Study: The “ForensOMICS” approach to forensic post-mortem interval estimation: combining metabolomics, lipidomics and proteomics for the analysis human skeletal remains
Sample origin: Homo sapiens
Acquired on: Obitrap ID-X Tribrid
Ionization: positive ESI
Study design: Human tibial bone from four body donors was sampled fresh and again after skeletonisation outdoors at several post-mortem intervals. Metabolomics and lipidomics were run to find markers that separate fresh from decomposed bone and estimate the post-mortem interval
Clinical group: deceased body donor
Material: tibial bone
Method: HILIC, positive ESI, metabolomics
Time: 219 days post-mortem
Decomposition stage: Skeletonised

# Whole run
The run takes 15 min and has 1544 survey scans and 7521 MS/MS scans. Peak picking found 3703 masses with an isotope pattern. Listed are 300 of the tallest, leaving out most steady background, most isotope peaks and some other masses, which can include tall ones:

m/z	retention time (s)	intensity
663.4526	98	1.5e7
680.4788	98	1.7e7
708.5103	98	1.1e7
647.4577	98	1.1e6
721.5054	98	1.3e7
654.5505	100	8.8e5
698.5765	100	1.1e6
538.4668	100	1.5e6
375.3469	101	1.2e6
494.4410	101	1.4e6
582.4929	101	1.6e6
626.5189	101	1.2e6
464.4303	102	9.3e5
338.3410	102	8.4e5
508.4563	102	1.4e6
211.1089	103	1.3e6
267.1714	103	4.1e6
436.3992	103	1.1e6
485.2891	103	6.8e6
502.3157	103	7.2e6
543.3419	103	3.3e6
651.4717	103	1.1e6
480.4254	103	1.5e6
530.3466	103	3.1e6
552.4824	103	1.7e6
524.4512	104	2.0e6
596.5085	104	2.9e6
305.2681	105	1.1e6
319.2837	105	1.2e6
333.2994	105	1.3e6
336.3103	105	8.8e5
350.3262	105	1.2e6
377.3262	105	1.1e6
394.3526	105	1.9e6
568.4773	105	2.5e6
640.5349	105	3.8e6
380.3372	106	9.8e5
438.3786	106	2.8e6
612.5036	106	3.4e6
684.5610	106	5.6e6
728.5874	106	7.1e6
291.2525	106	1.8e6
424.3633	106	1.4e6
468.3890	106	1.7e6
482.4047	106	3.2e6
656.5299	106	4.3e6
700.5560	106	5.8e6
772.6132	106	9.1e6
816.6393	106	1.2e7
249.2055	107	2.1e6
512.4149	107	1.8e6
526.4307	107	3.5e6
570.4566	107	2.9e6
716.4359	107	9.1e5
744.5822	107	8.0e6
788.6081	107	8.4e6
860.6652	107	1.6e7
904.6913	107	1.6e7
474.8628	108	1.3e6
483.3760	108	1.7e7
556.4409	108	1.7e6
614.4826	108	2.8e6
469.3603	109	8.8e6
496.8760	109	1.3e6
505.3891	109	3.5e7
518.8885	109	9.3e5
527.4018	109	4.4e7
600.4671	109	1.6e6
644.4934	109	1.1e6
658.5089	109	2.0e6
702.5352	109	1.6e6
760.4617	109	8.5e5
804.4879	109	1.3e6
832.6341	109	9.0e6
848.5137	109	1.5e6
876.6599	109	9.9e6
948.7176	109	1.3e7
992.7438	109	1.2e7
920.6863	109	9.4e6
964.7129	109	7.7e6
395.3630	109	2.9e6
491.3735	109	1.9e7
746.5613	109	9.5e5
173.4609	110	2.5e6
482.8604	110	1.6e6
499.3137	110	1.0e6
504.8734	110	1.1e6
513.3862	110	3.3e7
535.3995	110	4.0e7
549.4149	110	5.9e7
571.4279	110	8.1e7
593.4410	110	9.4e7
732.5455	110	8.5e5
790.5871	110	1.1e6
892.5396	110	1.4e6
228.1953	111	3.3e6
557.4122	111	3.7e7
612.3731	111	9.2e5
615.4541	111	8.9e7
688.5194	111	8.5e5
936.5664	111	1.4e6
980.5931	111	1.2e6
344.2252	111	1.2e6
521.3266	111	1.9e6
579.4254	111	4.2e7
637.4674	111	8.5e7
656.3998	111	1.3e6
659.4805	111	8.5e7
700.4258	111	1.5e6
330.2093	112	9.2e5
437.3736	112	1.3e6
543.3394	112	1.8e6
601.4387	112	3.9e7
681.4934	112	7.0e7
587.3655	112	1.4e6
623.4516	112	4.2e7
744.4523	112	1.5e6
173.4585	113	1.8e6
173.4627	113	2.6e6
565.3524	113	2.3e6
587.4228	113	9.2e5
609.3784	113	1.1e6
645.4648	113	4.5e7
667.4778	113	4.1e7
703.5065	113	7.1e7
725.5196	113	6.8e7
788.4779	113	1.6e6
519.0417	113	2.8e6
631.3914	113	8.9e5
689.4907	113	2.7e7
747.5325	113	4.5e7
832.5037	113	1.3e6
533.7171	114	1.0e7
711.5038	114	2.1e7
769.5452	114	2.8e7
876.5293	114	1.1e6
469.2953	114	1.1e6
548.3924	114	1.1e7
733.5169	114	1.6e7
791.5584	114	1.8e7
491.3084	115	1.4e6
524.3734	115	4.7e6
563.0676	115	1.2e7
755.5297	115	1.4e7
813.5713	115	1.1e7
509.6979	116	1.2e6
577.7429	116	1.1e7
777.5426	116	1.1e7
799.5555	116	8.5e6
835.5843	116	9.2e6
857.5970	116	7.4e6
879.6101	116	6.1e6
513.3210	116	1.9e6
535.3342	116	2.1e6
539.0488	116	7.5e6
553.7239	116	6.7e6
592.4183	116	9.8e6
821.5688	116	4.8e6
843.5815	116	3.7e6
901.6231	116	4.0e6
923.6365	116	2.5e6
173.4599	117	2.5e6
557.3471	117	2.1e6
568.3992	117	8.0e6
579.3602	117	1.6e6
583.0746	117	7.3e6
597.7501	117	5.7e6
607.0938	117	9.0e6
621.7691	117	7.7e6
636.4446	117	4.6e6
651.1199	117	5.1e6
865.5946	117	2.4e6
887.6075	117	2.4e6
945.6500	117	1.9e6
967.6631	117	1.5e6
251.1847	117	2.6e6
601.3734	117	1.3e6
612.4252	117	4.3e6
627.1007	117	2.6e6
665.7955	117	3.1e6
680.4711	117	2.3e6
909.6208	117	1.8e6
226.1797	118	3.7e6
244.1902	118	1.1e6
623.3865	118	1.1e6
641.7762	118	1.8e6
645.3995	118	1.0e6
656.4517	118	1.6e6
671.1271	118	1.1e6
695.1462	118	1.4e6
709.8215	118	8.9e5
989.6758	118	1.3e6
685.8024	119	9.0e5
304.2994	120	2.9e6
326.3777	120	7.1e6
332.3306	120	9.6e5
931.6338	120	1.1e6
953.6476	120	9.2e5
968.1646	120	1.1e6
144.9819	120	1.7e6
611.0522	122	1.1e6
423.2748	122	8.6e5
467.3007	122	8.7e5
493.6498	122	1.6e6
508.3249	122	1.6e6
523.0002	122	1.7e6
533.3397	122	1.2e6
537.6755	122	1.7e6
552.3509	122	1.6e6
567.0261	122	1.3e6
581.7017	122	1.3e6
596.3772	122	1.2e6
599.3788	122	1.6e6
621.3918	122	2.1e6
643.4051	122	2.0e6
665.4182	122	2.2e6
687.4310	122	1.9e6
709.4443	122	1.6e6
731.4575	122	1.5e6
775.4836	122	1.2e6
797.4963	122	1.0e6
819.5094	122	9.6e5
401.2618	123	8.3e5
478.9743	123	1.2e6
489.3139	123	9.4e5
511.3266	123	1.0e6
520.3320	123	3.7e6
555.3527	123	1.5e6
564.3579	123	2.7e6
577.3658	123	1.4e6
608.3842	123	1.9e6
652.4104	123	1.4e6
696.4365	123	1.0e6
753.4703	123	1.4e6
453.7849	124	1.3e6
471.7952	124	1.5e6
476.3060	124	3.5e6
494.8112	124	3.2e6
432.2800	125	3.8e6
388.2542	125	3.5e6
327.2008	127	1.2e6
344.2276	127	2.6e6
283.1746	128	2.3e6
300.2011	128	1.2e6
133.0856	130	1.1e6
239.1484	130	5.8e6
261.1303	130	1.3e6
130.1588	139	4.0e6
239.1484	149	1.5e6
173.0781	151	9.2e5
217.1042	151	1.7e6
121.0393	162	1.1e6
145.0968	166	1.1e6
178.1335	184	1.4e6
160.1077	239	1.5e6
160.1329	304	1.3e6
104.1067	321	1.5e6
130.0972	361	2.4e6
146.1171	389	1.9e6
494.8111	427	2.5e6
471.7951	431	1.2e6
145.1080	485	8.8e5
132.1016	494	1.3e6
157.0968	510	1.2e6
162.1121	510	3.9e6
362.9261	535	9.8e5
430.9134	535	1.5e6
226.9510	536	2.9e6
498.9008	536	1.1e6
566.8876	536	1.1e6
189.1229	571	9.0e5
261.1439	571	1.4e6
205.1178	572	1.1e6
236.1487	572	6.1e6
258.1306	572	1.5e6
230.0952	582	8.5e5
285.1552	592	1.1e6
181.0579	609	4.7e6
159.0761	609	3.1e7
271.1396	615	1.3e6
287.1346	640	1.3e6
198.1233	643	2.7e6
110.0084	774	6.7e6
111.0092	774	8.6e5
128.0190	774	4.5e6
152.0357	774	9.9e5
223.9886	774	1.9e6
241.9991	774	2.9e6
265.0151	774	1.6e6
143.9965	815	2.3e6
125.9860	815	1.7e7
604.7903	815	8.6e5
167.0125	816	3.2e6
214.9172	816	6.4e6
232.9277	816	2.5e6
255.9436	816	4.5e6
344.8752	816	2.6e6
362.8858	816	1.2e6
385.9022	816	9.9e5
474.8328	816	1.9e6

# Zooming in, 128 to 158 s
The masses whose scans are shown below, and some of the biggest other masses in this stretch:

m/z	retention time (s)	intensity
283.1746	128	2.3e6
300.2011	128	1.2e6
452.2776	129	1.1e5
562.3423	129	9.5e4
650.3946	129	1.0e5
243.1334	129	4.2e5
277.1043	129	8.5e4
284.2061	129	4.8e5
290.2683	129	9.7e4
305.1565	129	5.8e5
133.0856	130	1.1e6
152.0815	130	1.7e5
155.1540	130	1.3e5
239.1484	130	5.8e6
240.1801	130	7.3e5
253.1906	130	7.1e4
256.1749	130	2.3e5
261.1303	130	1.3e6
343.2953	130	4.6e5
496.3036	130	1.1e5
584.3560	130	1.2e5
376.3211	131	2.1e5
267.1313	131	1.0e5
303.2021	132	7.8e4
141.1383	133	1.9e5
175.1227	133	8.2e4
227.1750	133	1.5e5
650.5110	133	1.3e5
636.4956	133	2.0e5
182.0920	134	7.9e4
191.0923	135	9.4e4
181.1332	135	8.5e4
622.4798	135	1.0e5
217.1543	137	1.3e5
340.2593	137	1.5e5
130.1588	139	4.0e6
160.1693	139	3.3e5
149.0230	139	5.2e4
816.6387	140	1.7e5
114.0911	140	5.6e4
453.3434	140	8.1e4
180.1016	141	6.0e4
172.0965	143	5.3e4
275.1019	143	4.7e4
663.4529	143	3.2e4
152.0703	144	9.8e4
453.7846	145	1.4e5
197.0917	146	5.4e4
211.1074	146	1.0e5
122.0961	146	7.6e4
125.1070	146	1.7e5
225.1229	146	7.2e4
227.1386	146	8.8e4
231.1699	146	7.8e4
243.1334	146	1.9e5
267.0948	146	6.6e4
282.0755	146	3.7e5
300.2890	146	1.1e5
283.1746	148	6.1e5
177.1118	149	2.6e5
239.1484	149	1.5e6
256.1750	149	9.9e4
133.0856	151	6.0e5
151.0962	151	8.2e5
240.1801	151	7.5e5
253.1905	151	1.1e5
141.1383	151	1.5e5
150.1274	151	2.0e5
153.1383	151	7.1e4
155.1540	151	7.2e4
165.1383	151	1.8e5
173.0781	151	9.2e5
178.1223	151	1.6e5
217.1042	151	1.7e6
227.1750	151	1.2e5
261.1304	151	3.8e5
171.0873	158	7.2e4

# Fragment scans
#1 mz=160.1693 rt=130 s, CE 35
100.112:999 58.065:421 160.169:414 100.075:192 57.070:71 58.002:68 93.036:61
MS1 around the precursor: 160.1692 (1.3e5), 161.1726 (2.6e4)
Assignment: C9H22NO+; most likely C9H21NO as [M+H]+. No structure assigned.
Candidates for C9H21NO [M+H]+, with the chance of each:
- 4-[butyl(methyl)amino]butan-2-ol, CCCCN(C)CCC(C)O (in silico), p=0.15
- not listed, p=0.85
Annotated peaks:
- 160.169 C9H22NO+ (precursor)
- 100.112 C6H14N+
- 58.065 C3H8N+
- 57.070 C4H9+

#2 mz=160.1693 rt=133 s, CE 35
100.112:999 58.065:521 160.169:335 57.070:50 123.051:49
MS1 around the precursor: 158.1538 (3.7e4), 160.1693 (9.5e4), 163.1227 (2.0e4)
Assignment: C9H22NO+; most likely C9H21NO as [M+H]+. No structure assigned.
Candidates for C9H21NO [M+H]+, with the chance of each:
- 4-[butyl(methyl)amino]butan-2-ol, CCCCN(C)CCC(C)O (in silico), p=0.15
- not listed, p=0.85
Annotated peaks:
- 160.169 C9H22NO+ (precursor)
- 100.112 C6H14N+
- 58.065 C3H8N+
- 57.070 C4H9+

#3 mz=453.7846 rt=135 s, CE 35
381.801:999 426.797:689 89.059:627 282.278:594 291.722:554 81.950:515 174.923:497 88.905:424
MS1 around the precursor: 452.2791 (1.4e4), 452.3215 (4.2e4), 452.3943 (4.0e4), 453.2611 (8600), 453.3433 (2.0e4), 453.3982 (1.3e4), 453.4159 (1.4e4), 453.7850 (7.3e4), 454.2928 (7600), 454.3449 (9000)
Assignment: Likely inorganic or metal-containing ion.

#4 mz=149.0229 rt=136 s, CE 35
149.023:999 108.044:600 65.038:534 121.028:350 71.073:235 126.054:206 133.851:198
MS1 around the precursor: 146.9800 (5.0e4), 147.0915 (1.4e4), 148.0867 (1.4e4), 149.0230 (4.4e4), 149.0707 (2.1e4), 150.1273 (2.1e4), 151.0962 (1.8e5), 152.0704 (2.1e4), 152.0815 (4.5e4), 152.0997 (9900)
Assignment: Composition C8H5O3+; not identified further. Possibly formed in the source.

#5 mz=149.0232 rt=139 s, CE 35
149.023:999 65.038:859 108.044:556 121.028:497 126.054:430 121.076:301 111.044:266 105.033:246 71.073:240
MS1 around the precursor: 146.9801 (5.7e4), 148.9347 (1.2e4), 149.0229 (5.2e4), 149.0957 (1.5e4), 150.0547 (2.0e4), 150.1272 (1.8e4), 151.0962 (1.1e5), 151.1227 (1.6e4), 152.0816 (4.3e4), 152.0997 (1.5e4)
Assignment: Composition C8H5O3+; not identified further. Possibly formed in the source.

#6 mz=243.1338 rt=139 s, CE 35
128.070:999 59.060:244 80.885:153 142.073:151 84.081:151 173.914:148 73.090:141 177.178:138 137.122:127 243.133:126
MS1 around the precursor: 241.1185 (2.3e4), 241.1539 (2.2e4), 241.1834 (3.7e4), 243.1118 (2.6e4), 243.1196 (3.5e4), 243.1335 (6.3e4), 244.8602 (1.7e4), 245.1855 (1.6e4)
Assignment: Best ion formula, uncertain: C11H19N2O4+. This ion alone may not settle the call.
Annotated peaks:
- 243.133 C11H19N2O4+ (precursor)
- 128.070 C6H10NO2+
- 84.081 C5H10N+
- 59.060 C2H7N2+

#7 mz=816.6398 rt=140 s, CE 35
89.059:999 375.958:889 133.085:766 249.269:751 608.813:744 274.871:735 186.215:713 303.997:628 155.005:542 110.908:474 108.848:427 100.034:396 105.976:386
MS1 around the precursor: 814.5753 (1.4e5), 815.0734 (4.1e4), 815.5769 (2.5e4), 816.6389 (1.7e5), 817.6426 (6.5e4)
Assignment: Best ion formula, uncertain: C42H90NO13+. Much of the strong signal is not assigned to this ion.

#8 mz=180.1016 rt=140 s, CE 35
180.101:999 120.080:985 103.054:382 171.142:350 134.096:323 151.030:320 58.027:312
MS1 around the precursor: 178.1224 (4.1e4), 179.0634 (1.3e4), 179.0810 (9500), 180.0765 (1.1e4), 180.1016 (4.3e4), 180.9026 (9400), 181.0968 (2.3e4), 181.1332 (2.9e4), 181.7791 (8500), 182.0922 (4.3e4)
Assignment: C10H14NO2+; most likely C10H13NO2 as [M+H]+. No structure assigned.
Annotated peaks:
- 180.101 C10H14NO2+ (precursor)
- 134.096 C9H12N+
- 120.080 C8H10N+
- 103.054 C8H7+

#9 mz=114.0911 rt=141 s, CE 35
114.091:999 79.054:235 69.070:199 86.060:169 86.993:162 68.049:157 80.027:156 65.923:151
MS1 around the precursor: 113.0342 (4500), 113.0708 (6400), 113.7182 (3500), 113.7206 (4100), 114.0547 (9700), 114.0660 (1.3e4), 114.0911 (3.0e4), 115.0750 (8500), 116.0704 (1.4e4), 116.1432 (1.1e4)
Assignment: Composition C6H12NO+; not identified further. The spectrum may be mixed.
Annotated peaks:
- 114.091 C6H12NO+ (precursor)
- 86.060 C4H8NO+
- 79.054 C6H7+
- 69.070 C5H9+
- 68.049 C4H6N+

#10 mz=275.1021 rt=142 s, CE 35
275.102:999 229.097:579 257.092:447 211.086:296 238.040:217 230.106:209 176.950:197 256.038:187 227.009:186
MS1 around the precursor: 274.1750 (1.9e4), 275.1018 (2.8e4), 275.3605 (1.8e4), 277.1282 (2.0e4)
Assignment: Best ion formula, uncertain: C14H15N2O4+.
Candidates for C14H14N2O4 [M+H]+, with the chance of each:
- 1,4,5,5a,6,9-hexahydrophenazine-1,6-dicarboxylic acid, O=C(O)C1C=CCC2=C1N=C1CC=CC(C(=O)O)C1N2, p=0.12
- not listed, p=0.88
Annotated peaks:
- 275.102 C14H15N2O4+ (precursor)
- 257.092 C14H13N2O3+
- 229.097 C13H13N2O2+
- 211.086 C13H11N2O+

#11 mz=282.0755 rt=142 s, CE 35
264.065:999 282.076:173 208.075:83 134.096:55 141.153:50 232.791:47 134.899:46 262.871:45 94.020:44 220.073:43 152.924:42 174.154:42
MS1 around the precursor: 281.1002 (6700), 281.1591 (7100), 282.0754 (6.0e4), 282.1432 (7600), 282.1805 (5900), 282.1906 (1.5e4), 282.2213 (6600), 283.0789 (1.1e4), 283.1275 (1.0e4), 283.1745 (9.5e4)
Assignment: C16H12NO4+; most likely C16H11NO4 as [M+H]+. No structure assigned.
Annotated peaks:
- 282.076 C16H12NO4+ (precursor)
- 264.065 C16H10NO3+
- 208.075 C14H10NO+

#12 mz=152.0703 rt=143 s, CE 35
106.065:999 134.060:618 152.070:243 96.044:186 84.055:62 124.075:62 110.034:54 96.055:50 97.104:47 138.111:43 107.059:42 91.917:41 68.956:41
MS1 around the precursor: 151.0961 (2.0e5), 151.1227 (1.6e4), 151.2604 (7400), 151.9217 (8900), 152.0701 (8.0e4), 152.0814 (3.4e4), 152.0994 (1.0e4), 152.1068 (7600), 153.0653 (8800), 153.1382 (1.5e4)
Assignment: C8H10NO2+; most likely C8H9NO2 as [M+H]+. No structure assigned.
Annotated peaks:
- 152.070 C8H10NO2+ (precursor)
- 134.060 C8H8NO+
- 124.075 C7H10NO+
- 106.065 C7H8N+
- 96.044 C5H6NO+

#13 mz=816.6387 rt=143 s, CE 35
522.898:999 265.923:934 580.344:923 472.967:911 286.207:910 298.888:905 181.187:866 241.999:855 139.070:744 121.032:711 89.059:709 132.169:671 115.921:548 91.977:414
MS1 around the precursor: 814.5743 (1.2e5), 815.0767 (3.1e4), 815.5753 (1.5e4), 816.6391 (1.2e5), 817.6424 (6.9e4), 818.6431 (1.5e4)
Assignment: Best ion formula, uncertain: C42H90NO13+. This scan alone may not settle the call. Much of the strong signal is not assigned to this ion.

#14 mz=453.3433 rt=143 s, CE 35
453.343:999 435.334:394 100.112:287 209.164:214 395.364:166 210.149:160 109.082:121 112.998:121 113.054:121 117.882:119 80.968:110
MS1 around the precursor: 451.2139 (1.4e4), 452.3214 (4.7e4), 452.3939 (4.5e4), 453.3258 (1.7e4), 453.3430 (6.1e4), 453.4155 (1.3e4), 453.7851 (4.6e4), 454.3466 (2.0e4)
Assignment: Best ion formula, uncertain: C24H45N4O4+. This scan alone may not settle the call. The spectrum may be mixed.

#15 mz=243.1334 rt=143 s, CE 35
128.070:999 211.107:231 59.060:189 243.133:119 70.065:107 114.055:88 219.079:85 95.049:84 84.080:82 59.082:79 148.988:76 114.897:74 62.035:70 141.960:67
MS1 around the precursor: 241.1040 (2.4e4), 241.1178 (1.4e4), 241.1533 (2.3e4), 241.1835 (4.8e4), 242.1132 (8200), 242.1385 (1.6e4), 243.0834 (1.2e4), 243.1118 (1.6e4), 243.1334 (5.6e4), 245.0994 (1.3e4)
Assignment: C11H19N2O4+; most likely C11H18N2O4 as [M+H]+. No structure assigned. Likely class: Carboxylic acids and derivatives.
Candidates for C11H18N2O4 [M+H]+, with the chance of each:
- COC(=O)N1CCCC1C(=O)N1CCOCC1, p=0.43
- not listed, p=0.57
Annotated peaks:
- 243.133 C11H19N2O4+ (precursor)
- 211.107 C10H15N2O3+
- 128.070 C6H10NO2+
- 114.055 C5H8NO2+
- 95.049 C6H7O+
- 84.080 C5H10N+
- 70.065 C4H8N+
- 59.060 C2H7N2+

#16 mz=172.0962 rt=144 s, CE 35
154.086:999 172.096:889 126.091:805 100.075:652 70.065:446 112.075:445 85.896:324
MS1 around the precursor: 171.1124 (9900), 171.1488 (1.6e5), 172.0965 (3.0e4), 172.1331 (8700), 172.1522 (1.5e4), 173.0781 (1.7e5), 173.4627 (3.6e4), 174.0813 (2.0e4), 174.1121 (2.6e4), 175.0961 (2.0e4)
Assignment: C8H14NO3+; most likely C8H13NO3 as [M+H]+. No structure assigned.
Candidates for C8H13NO3 [M+H]+, with the chance of each:
- 4-oxo-4-pyrrolidin-1-ylbutanoic acid, O=C(O)CCC(=O)N1CCCC1, p=0.15
- 4-(2-oxopyrrolidin-1-yl)butanoic acid, O=C(O)CCCN1CCCC1=O, p=0.04
- not listed, p=0.81
Annotated peaks:
- 172.096 C8H14NO3+ (precursor)
- 154.086 C8H12NO2+
- 126.091 C7H12NO+
- 112.075 C6H10NO+
- 100.075 C5H10NO+
- 70.065 C4H8N+

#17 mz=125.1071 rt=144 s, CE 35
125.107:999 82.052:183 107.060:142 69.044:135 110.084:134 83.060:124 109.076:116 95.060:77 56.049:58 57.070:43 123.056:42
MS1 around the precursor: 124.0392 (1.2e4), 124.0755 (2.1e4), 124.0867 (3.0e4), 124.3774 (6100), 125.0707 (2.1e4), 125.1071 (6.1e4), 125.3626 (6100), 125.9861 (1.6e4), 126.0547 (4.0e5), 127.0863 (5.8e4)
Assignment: Composition C7H13N2+; not identified further.
Annotated peaks:
- 125.107 C7H13N2+ (precursor)
- 109.076 C6H9N2+
- 95.060 C5H7N2+
- 83.060 C4H7N2+
- 69.044 C3H5N2+
- 57.070 C4H9+
- 56.049 C3H6N+

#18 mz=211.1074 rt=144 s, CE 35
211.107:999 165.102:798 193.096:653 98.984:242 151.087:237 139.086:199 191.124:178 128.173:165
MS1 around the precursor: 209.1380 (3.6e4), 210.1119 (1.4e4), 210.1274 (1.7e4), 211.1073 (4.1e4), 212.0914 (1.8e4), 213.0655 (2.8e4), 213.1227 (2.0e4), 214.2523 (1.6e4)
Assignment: Composition C10H15N2O3+; not identified further.
Annotated peaks:
- 211.107 C10H15N2O3+ (precursor)
- 193.096 C10H13N2O2+
- 165.102 C9H13N2O+
- 151.087 C8H11N2O+
- 139.086 C7H11N2O+

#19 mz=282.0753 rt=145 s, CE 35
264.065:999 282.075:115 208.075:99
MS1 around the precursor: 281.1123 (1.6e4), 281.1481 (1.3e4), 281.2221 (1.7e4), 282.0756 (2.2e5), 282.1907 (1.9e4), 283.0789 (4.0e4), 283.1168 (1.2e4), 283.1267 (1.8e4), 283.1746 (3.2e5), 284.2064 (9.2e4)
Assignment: C16H12NO4+; most likely C16H11NO4 as [M+H]+. No structure assigned.
Annotated peaks:
- 282.075 C16H12NO4+ (precursor)
- 264.065 C16H10NO3+
- 208.075 C14H10NO+

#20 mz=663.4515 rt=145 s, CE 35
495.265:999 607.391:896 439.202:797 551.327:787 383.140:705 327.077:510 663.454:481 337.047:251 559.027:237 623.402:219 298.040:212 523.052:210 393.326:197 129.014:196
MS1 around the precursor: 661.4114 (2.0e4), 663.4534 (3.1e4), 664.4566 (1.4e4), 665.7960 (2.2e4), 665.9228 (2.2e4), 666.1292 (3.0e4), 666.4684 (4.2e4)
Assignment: [M+H]+ of C42H63O4P; probably Tris(2,4-di-tert-butylphenyl)phosphate, CC(C)(C)c1ccc(OP(=O)(Oc2ccc(C(C)(C)C)cc2C(C)(C)C)Oc2ccc(C(C)(C)C)cc2C(C)(C)C)c(C(C)(C)C)c1 or a near isomer.
Candidates for C42H63O4P [M+H]+, with the chance of each:
- Tris(2,4-di-tert-butylphenyl)phosphate, CC(C)(C)c1ccc(OP(=O)(Oc2ccc(C(C)(C)C)cc2C(C)(C)C)Oc2ccc(C(C)(C)C)cc2C(C)(C)C)c(C(C)(C)C)c1, p=0.44
- not listed, p=0.56
Annotated peaks:
- 663.454 C42H64O4P+ (precursor)
- 607.391 C38H56O4P+
- 551.327 C34H48O4P+
- 495.265 C30H40O4P+
- 439.202 C26H32O4P+
- 383.140 C22H24O4P+
- 327.077 C18H16O4P+

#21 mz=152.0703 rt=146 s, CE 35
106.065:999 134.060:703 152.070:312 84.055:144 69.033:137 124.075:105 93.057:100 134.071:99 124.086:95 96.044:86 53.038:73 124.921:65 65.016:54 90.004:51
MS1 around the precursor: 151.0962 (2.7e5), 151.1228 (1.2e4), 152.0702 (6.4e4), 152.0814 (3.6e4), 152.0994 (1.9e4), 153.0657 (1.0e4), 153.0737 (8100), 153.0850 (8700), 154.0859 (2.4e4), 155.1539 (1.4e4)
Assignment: C8H10NO2+; most likely C8H9NO2 as [M+H]+. No structure assigned.
Candidates for C8H9NO2 [M+H]+, with the chance of each:
- 3-pyridin-2-ylpropanoic acid, O=C(O)CCc1ccccn1, p=0.12
- 2-Amino-3-methylbenzoic acid, Cc1cccc(C(=O)O)c1N, p=0.04
- not listed, p=0.84
Annotated peaks:
- 152.070 C8H10NO2+ (precursor)
- 134.060 C8H8NO+
- 124.075 C7H10NO+
- 106.065 C7H8N+
- 96.044 C5H6NO+
- 93.057 C6H7N+•
- 69.033 C4H5O+
- 53.038 C4H5+

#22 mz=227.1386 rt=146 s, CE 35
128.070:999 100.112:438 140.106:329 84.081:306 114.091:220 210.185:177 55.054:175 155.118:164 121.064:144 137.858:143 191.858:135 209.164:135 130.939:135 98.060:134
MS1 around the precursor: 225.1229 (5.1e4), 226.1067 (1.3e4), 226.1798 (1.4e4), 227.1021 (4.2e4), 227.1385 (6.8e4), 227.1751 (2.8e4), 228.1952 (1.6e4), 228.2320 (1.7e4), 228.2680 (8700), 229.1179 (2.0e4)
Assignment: Composition C11H19N2O3+; not identified further.
Annotated peaks:
- 155.118 C8H15N2O+
- 140.106 C8H14NO+
- 128.070 C6H10NO2+
- 121.064 C8H9O+
- 114.091 C6H12NO+
- 100.112 C6H14N+
- 98.060 C5H8NO+
- 84.081 C5H10N+
- 55.054 C4H7+

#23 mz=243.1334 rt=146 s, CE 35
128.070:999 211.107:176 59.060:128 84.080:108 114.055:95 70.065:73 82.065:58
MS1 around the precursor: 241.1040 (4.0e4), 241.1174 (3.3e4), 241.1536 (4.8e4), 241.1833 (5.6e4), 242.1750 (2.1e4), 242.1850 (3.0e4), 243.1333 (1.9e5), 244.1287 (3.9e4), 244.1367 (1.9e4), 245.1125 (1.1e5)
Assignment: C11H19N2O4+; most likely C11H18N2O4 as [M+H]+. No structure assigned. Likely class: Carboxylic acids and derivatives.
Candidates for C11H18N2O4 [M+H]+, with the chance of each:
- COC(=O)N1CCCC1C(=O)N1CCOCC1, p=0.43
- not listed, p=0.57
Annotated peaks:
- 211.107 C10H15N2O3+
- 128.070 C6H10NO2+
- 114.055 C5H8NO2+
- 84.080 C5H10N+
- 82.065 C5H8N+
- 70.065 C4H8N+
- 59.060 C2H7N2+

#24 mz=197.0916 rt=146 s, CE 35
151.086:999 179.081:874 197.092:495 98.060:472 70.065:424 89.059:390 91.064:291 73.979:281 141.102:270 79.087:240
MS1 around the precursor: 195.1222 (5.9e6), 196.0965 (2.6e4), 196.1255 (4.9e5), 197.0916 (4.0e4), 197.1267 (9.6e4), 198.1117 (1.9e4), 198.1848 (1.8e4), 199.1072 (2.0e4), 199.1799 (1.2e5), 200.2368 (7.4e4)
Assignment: Composition C9H13N2O3+; not identified further. Likely class: Carboxylic acids and derivatives.
Candidates for C9H12N2O3 [M+H]+, with the chance of each:
- O=C1NC(=CCO)C(=O)N2CCCC12 (in silico), p=0.08
- C=CCN1C(=O)N2CCCC2(O)C1=O, p=0.03
- CC(=O)C1NC(=O)C2CCCN2C1=O (in silico), p=0.03
- not listed, p=0.86
Annotated peaks:
- 197.092 C9H13N2O3+ (precursor)
- 179.081 C9H11N2O2+
- 151.086 C8H11N2O+
- 141.102 C7H13N2O+
- 98.060 C5H8NO+
- 89.059 C4H9O2+
- 70.065 C4H8N+

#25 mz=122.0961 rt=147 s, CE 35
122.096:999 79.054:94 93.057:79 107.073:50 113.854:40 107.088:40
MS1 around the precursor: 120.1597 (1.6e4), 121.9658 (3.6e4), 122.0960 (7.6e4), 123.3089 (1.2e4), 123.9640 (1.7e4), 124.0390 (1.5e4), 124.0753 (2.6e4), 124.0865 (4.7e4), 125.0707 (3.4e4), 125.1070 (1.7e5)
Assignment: C8H12N+; most likely C8H11N as [M+H]+. No structure assigned.
Candidates for C8H11N [M+H]+, with the chance of each:
- 5-Ethyl-2-methylpyridine, CCc1ccc(C)nc1, p=0.38
- 2,4,6-Trimethylpyridine, Cc1cc(C)nc(C)c1, p=0.13
- 2,5-Xylidine, Cc1ccc(C)c(N)c1, p=0.09
- not listed, p=0.40
Annotated peaks:
- 122.096 C8H12N+ (precursor)
- 107.073 C7H9N+•
- 93.057 C6H7N+•
- 79.054 C6H7+

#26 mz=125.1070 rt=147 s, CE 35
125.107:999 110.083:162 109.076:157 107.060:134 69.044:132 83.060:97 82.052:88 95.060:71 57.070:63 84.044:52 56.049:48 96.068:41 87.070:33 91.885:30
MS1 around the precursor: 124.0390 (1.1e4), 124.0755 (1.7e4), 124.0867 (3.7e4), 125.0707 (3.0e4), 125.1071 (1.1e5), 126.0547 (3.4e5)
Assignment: Composition C7H13N2+; not identified further.
Annotated peaks:
- 125.107 C7H13N2+ (precursor)
- 109.076 C6H9N2+
- 95.060 C5H7N2+
- 83.060 C4H7N2+
- 69.044 C3H5N2+
- 57.070 C4H9+
- 56.049 C3H6N+

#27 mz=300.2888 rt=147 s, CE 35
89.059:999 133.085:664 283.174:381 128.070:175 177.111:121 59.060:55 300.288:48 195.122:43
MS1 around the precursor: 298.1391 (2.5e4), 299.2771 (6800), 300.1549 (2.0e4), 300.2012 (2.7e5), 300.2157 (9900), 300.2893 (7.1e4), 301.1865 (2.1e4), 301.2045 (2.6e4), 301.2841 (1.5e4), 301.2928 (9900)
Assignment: Composition C18H38NO2+; not identified further. This scan alone may not settle the call. The spectrum may be mixed.

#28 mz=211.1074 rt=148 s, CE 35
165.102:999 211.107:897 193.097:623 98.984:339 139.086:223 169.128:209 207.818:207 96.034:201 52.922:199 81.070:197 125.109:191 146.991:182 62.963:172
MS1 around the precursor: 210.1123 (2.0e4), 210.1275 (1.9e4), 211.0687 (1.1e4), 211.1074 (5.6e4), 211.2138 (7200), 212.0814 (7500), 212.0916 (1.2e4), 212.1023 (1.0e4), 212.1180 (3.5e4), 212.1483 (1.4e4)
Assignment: Comes out with scan 23, whose fragments include this mass, so it may be a piece formed before the scan. Going by this scan only: Composition C10H15N2O3+; not identified further.
Annotated peaks:
- 211.107 C10H15N2O3+ (precursor)
- 193.097 C10H13N2O2+
- 165.102 C9H13N2O+
- 139.086 C7H11N2O+
- 81.070 C6H9+

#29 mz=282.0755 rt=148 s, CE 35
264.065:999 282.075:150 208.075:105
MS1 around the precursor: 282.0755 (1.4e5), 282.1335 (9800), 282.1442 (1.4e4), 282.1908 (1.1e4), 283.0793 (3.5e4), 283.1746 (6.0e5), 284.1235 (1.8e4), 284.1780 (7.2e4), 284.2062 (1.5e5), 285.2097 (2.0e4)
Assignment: C16H12NO4+; most likely C16H11NO4 as [M+H]+. No structure assigned.
Annotated peaks:
- 282.075 C16H12NO4+ (precursor)
- 264.065 C16H10NO3+
- 208.075 C14H10NO+

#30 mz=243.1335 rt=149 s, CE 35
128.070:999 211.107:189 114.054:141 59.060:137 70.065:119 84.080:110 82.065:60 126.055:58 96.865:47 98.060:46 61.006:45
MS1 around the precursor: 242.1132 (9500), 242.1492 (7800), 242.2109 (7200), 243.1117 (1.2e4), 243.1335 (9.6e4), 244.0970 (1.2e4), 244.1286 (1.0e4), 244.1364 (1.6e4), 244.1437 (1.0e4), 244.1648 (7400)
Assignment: C11H19N2O4+; most likely C11H18N2O4 as [M+H]+. No structure assigned. Likely class: Carboxylic acids and derivatives.
Candidates for C11H18N2O4 [M+H]+, with the chance of each:
- COC(=O)N1CCCC1C(=O)N1CCOCC1, p=0.43
- not listed, p=0.57
Annotated peaks:
- 211.107 C10H15N2O3+
- 128.070 C6H10NO2+
- 126.055 C6H8NO2+
- 114.054 C5H8NO2+
- 98.060 C5H8NO+
- 84.080 C5H10N+
- 82.065 C5H8N+
- 70.065 C4H8N+
- 59.060 C2H7N2+

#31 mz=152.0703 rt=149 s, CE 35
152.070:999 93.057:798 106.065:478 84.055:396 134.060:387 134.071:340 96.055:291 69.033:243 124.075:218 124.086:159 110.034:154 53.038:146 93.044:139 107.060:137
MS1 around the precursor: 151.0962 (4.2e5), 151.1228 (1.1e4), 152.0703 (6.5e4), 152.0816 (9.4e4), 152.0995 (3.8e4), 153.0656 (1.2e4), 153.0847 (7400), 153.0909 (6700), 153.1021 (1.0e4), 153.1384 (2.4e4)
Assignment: C8H10NO2+; most likely C8H9NO2 as [M+H]+. No structure assigned.
Candidates for C8H9NO2 [M+H]+, with the chance of each:
- 3-(3-pyridinyl)propanoic acid, O=C(O)CCc1cccnc1, p=0.21
- not listed, p=0.79
Annotated peaks:
- 152.070 C8H10NO2+ (precursor)
- 134.060 C8H8NO+
- 124.075 C7H10NO+
- 106.065 C7H8N+
- 93.057 C6H7N+•
- 69.033 C4H5O+
- 53.038 C4H5+

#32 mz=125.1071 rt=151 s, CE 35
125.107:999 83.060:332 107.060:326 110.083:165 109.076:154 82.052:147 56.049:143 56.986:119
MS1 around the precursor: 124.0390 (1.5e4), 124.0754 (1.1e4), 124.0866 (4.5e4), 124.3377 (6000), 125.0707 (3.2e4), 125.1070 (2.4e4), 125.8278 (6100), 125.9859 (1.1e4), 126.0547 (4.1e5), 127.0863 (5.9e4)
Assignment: Composition C7H13N2+; not identified further.
Annotated peaks:
- 125.107 C7H13N2+ (precursor)
- 109.076 C6H9N2+
- 83.060 C4H7N2+
- 56.049 C3H6N+

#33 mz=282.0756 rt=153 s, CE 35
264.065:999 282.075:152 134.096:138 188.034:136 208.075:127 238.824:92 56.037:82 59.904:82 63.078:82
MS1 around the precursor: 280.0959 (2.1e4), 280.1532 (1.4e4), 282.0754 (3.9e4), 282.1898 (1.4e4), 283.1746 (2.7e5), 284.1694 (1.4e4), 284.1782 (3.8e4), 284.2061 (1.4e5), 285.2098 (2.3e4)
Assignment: C16H12NO4+; most likely C16H11NO4 as [M+H]+. No structure assigned.
Annotated peaks:
- 282.075 C16H12NO4+ (precursor)
- 264.065 C16H10NO3+
- 208.075 C14H10NO+
- 188.034 C10H6NO3+

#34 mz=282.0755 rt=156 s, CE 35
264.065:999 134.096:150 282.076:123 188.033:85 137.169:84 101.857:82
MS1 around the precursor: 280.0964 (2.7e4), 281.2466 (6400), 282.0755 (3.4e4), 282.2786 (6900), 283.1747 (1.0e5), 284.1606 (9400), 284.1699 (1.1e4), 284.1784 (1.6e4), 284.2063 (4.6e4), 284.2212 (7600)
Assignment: Composition C16H12NO4+; not identified further.
Annotated peaks:
- 282.076 C16H12NO4+ (precursor)
- 264.065 C16H10NO3+
- 188.033 C10H6NO3+

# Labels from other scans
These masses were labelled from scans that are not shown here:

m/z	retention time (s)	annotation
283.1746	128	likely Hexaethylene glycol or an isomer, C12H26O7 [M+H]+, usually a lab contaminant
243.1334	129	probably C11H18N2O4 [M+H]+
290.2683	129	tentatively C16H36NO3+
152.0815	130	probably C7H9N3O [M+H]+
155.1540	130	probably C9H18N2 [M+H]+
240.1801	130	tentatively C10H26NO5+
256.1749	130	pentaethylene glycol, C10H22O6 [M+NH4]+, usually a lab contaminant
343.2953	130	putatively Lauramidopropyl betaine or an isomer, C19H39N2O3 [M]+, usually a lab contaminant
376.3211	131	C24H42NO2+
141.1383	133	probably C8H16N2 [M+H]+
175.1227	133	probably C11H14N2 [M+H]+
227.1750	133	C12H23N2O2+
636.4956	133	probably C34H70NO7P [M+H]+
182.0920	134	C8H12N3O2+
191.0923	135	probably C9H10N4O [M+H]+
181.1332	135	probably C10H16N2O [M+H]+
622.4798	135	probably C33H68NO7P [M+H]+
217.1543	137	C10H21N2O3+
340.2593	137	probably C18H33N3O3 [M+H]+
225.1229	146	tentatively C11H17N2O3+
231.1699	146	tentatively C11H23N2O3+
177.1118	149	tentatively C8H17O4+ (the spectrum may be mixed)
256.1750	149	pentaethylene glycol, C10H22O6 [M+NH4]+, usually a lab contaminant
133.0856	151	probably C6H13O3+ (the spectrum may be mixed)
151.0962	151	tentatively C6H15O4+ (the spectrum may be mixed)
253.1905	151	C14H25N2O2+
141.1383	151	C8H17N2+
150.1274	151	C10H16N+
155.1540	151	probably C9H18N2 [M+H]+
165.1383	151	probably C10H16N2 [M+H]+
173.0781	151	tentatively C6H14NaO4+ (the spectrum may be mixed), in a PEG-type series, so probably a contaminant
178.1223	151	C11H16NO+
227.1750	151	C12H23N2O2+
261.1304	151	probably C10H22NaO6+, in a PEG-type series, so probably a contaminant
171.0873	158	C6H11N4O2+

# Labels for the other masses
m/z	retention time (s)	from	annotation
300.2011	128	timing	probably [M+NH4]+ of the molecule that gives 283.1746 (likely Hexaethylene glycol or an isomer), usually a lab contaminant
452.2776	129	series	likely a PEG-type polymer or detergent, in a series with steps of C2H4O
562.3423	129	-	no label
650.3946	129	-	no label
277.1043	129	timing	probably [M+K]+ of the molecule that gives 256.1749 (pentaethylene glycol), usually a lab contaminant
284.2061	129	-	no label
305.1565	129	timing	probably [M+Na]+ of the molecule that gives 283.1746 (likely Hexaethylene glycol or an isomer), usually a lab contaminant
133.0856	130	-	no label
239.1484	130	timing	probably [M+H]+ of the molecule that gives 256.1749 (pentaethylene glycol), usually a lab contaminant
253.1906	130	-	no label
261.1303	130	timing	probably [M+Na]+ of the molecule that gives 256.1749 (pentaethylene glycol), usually a lab contaminant
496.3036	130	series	likely a PEG-type polymer or detergent, in a series with steps of C2H4O
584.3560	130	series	likely a PEG-type polymer or detergent, in a series with steps of C2H4O
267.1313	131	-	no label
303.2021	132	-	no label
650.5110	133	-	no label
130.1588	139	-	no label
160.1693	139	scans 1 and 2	probably C9H21NO [M+H]+
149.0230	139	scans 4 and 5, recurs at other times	probably C8H5O3+ (perhaps background, or a peak's tail)
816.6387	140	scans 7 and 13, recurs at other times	tentatively C42H90NO13+ (the spectrum may be mixed) (perhaps background, or a peak's tail)
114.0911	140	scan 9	C6H12NO+ (the spectrum may be mixed)
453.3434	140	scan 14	tentatively C24H45N4O4+ (the spectrum may be mixed)
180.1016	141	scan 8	probably C10H13NO2 [M+H]+
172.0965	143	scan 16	probably C8H13NO3 [M+H]+
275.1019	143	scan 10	tentatively C14H15N2O4+
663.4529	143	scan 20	likely Tris(2,4-di-tert-butylphenyl)phosphate or an isomer, C42H63O4P [M+H]+, usually a lab contaminant
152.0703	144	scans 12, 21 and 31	probably C8H9NO2 [M+H]+
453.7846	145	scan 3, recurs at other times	probably an inorganic or metal-containing ion (perhaps background, or a peak's tail)
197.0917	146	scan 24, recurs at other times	C9H13N2O3+ (perhaps background, or a peak's tail)
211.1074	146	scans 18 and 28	C10H15N2O3+
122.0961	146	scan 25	probably C8H11N [M+H]+
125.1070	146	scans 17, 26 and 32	C7H13N2+
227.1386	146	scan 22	C11H19N2O3+
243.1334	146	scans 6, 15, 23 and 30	probably C11H18N2O4 [M+H]+
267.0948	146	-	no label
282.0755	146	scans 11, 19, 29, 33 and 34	probably C16H11NO4 [M+H]+
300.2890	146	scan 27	probably C18H38NO2+ (the spectrum may be mixed)
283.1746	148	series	likely a PEG-type polymer or detergent, in a series with steps of C2H4O
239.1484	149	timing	probably [M+H]+ of the molecule that gives 256.1750 (pentaethylene glycol), usually a lab contaminant
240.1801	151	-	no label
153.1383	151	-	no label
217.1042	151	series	likely a PEG-type polymer or detergent, in a series with steps of C2H4O

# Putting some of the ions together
- At 128 s, 3 masses probably come from one molecule, likely Hexaethylene glycol or an isomer (C12H26O7), usually a lab contaminant: 283.1746 [M+H]+, 305.1565 [M+Na]+ and 300.2011 [M+NH4]+.
- At 130 s, 4 masses probably come from one molecule, pentaethylene glycol (C10H22O6), usually a lab contaminant: 256.1749 [M+NH4]+, 239.1484 [M+H]+, 261.1303 [M+Na]+ and 277.1043 [M+K]+.
- At 149 s, 2 masses probably come from one molecule, pentaethylene glycol (C10H22O6), usually a lab contaminant: 256.1750 [M+NH4]+ and 239.1484 [M+H]+.